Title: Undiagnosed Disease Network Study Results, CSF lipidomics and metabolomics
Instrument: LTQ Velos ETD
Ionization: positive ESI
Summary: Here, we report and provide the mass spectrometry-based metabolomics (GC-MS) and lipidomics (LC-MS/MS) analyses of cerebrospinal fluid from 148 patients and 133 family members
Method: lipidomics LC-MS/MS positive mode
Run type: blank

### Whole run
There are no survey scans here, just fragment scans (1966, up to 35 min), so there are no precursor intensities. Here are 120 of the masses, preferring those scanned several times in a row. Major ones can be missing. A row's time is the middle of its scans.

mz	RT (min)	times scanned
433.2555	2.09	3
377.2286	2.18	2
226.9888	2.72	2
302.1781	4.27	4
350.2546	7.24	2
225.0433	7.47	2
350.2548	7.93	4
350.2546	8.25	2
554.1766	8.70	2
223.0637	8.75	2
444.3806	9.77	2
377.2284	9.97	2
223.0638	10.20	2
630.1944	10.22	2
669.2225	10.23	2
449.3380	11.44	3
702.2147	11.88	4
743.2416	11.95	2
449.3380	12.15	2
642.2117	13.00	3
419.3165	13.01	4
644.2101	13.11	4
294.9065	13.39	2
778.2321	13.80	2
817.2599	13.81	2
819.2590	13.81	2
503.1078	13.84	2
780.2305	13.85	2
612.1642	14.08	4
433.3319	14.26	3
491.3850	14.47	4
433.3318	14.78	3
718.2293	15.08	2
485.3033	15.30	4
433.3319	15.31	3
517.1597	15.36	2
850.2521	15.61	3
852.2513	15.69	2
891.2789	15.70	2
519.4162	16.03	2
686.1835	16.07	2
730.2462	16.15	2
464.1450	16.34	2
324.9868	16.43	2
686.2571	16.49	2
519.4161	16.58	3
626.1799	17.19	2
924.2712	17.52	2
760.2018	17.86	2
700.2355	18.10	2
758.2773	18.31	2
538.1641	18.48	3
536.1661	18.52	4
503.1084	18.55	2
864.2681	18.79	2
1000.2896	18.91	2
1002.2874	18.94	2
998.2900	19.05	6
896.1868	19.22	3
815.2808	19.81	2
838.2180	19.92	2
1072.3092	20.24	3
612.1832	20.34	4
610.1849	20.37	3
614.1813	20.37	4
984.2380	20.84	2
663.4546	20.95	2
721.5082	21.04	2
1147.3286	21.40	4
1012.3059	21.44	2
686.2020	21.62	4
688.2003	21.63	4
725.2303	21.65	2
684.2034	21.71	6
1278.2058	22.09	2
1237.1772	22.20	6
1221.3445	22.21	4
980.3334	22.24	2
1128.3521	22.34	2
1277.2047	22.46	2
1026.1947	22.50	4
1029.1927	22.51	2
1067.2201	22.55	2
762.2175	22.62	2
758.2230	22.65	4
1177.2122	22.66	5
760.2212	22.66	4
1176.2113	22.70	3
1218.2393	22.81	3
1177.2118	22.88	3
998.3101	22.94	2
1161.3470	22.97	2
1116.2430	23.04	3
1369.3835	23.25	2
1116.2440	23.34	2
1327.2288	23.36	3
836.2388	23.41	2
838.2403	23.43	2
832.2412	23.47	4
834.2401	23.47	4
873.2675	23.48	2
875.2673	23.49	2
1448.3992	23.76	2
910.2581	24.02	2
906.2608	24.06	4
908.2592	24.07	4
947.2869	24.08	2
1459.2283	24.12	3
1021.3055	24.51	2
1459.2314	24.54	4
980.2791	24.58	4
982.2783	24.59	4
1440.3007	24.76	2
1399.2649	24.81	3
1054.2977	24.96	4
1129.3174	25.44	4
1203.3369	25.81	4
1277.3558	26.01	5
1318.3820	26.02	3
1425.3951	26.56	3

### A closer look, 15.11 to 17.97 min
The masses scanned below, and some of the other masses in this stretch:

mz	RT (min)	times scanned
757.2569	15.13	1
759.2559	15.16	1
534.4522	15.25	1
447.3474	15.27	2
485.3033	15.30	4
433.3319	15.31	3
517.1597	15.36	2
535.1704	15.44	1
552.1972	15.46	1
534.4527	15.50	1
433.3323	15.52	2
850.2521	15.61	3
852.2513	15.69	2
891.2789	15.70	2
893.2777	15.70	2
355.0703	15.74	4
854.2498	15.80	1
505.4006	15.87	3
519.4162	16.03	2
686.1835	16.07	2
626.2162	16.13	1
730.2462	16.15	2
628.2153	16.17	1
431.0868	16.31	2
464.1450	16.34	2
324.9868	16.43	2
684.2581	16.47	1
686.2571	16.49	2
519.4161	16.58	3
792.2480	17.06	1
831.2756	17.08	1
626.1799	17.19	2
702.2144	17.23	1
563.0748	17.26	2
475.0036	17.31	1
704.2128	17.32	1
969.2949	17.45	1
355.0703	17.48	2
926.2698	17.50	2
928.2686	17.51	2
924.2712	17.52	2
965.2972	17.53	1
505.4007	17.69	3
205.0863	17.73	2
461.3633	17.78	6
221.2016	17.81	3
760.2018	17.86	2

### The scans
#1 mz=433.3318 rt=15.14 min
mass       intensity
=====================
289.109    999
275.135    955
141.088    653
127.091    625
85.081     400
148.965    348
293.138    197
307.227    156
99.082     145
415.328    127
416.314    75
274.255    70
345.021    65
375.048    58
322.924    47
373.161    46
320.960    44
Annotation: Best ion formula, uncertain: C27H45O4+. This scan alone may not settle the call. Much of the strong signal is not assigned to this ion.

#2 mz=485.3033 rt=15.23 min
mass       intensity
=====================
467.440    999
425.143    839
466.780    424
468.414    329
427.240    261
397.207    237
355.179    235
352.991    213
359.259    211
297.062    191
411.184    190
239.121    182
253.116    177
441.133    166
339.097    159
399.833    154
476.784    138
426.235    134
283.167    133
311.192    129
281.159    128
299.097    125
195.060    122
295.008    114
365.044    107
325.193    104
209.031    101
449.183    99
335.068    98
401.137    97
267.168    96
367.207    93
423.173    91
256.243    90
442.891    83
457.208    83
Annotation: Best ion formula, uncertain: C28H46KO4+. Another ion of the same compound would help confirm this.

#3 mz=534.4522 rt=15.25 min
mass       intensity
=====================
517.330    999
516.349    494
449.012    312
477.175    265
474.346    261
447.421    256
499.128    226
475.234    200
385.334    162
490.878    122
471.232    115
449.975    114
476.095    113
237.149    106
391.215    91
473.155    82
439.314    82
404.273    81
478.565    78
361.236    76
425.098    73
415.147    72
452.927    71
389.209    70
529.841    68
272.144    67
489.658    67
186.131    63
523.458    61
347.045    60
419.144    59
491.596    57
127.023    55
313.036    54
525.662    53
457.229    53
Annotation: Best ion formula, uncertain: C33H60NO4+. This scan alone may not settle the call. Much of the strong signal is not assigned to this ion.

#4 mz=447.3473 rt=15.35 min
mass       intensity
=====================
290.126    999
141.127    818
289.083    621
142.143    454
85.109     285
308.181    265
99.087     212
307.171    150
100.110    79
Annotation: Best ion formula, uncertain: C28H47O4+. This scan alone may not settle the call. Much of the strong signal is not assigned to this ion.

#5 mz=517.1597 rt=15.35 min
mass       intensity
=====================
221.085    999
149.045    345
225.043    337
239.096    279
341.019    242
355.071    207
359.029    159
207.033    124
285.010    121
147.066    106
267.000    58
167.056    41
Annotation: Likely siloxane background ion. (p = 0.95)

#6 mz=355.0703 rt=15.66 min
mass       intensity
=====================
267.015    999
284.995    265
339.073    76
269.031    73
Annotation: Likely siloxane background ion. This scan alone may not settle the call. (p = 0.93)

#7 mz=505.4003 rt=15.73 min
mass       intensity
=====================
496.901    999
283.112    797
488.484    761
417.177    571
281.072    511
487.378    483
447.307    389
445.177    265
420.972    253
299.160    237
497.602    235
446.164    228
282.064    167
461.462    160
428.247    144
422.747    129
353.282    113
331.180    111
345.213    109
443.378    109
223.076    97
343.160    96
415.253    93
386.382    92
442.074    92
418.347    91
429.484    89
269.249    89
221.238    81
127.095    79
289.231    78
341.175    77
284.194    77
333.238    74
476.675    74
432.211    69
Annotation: Best ion formula, uncertain: C30H53N2O4+. This scan alone may not settle the call. Much of the strong signal is not assigned to this ion.

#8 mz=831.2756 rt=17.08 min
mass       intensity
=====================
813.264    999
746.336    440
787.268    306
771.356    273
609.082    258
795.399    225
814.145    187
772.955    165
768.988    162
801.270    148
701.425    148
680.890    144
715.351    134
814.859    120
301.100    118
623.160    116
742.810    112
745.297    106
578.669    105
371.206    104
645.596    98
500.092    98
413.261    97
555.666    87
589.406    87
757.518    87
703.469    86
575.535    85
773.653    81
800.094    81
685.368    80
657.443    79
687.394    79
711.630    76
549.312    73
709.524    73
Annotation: Precursor loses H2O to 813.264, CH2O to 801.270.

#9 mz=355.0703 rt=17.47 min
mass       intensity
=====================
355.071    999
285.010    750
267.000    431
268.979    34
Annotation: Likely siloxane background ion. (p = 0.95)

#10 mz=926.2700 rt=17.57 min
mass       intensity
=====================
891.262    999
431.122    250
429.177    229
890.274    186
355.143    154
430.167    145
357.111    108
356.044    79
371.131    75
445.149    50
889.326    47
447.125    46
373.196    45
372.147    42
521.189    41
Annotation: Likely siloxane background ion. This scan alone may not settle the call. (p = 0.93)

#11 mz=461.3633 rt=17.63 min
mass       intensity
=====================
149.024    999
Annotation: C29H49O4+; most likely C29H48O4 as [M+H]+. No structure assigned. (p = 0.98).
Peaks: 149.024: C8H5O3+
Possible structures for C29H48O4 [M+H]+ (probability): 1-O-decyl 2-O-undecyl benzene-1,2-dicarboxylate, CCCCCCCCCCCOC(=O)c1ccccc1C(=O)OCCCCCCCCCC, p=23%; 2-henicosoxycarbonylbenzoic acid, CCCCCCCCCCCCCCCCCCCCCOC(=O)c1ccccc1C(=O)O, p=11%; not listed, p=66%

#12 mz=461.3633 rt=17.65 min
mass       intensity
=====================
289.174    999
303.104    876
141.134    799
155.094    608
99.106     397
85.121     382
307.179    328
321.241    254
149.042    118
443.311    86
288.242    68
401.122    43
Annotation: Ion formula C29H49O4+; adduct and structure open. This scan alone may not settle the call. Much of the strong signal is not assigned to this ion.

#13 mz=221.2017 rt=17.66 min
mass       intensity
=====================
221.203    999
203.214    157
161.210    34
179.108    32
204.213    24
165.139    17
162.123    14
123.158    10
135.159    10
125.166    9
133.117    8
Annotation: Precursor loses C4H8 to 165.139. By mass alone: 165.139 C10H17N2+.

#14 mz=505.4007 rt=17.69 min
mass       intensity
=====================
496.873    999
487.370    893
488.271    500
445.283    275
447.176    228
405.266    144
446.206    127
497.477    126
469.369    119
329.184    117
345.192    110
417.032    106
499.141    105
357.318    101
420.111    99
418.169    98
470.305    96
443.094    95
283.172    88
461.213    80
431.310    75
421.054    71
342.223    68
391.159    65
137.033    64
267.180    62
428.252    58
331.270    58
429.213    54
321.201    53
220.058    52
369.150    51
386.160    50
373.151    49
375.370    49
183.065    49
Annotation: Best ion formula, uncertain: C30H53N2O4+. This scan alone may not settle the call.

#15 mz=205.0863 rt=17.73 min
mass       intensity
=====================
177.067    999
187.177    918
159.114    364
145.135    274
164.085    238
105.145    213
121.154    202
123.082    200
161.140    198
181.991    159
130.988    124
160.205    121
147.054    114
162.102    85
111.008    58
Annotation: Best ion formula, uncertain: C12H13O3+. This scan alone may not settle the call. Much of the strong signal is not assigned to this ion.

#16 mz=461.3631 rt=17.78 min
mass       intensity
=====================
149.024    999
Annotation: C29H49O4+; most likely C29H48O4 as [M+H]+. No structure assigned. (p = 0.98).
Peaks: 149.024: C8H5O3+
Possible structures for C29H48O4 [M+H]+ (probability): 1-O-decyl 2-O-undecyl benzene-1,2-dicarboxylate, CCCCCCCCCCCOC(=O)c1ccccc1C(=O)OCCCCCCCCCC, p=23%; 2-henicosoxycarbonylbenzoic acid, CCCCCCCCCCCCCCCCCCCCCOC(=O)c1ccccc1C(=O)O, p=11%; not listed, p=66%

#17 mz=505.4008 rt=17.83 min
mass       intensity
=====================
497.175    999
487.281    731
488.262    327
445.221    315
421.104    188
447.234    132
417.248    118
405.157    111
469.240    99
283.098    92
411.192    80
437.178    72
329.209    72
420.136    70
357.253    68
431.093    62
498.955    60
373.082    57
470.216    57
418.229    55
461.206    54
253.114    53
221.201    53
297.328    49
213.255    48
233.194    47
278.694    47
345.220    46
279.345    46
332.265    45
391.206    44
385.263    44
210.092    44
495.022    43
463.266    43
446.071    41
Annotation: Best ion formula, uncertain: C30H53N2O4+. This scan alone may not settle the call. Much of the strong signal is not assigned to this ion.

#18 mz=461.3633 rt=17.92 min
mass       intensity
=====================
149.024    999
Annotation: C29H49O4+; most likely C29H48O4 as [M+H]+. No structure assigned. (p = 0.98). Class: Benzene and substituted derivatives.
Peaks: 149.024: C8H5O3+
Possible structures for C29H48O4 [M+H]+ (probability): 1-O-decyl 2-O-undecyl benzene-1,2-dicarboxylate, CCCCCCCCCCCOC(=O)c1ccccc1C(=O)OCCCCCCCCCC, p=23%; 2-henicosoxycarbonylbenzoic acid, CCCCCCCCCCCCCCCCCCCCCOC(=O)c1ccccc1C(=O)O, p=11%; not listed, p=66%

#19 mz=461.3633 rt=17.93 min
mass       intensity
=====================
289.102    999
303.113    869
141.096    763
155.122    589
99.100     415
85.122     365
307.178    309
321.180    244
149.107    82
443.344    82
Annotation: Best ion formula, uncertain: C29H49O4+. This scan alone may not settle the call. Much of the strong signal is not assigned to this ion.

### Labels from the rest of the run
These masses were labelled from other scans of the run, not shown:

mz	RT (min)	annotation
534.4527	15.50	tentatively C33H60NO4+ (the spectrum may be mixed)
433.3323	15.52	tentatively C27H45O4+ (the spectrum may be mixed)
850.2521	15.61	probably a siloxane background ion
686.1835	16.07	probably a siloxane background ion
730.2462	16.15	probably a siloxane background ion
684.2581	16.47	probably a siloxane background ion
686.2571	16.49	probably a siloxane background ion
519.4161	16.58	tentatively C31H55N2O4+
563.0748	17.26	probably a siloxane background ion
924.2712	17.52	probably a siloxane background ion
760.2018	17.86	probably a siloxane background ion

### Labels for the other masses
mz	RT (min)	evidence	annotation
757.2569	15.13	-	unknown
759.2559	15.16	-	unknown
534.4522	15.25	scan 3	tentatively C33H60NO4+ (the spectrum may be mixed)
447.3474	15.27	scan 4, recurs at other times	tentatively C28H47O4+ (the spectrum may be mixed) (perhaps background, or a peak's tail)
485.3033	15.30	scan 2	tentatively C28H46KO4+
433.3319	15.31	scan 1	tentatively C27H45O4+ (the spectrum may be mixed)
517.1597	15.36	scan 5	probably a siloxane background ion
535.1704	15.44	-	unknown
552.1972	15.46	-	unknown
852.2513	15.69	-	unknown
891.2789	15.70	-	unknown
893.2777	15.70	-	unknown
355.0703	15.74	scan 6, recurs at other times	probably a siloxane background ion (perhaps background, or a peak's tail)
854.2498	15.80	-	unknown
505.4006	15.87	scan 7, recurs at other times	tentatively C30H53N2O4+ (the spectrum may be mixed) (perhaps background, or a peak's tail)
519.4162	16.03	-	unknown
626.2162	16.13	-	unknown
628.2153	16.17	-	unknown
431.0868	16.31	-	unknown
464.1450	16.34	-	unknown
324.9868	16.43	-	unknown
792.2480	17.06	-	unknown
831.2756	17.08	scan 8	unknown
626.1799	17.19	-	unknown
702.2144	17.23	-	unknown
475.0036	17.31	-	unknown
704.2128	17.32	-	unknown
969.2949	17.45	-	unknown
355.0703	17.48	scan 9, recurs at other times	probably a siloxane background ion (perhaps background, or a peak's tail)
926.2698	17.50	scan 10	probably a siloxane background ion
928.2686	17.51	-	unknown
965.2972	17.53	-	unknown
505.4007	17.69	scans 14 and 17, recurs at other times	tentatively C30H53N2O4+ (perhaps background, or a peak's tail)
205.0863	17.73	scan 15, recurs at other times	tentatively C12H13O3+ (the spectrum may be mixed) (perhaps background, or a peak's tail)
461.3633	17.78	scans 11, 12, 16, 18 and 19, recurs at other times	probably C29H48O4 [M+H]+ (perhaps background, or a peak's tail)
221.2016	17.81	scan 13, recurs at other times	unknown (perhaps background, or a peak's tail)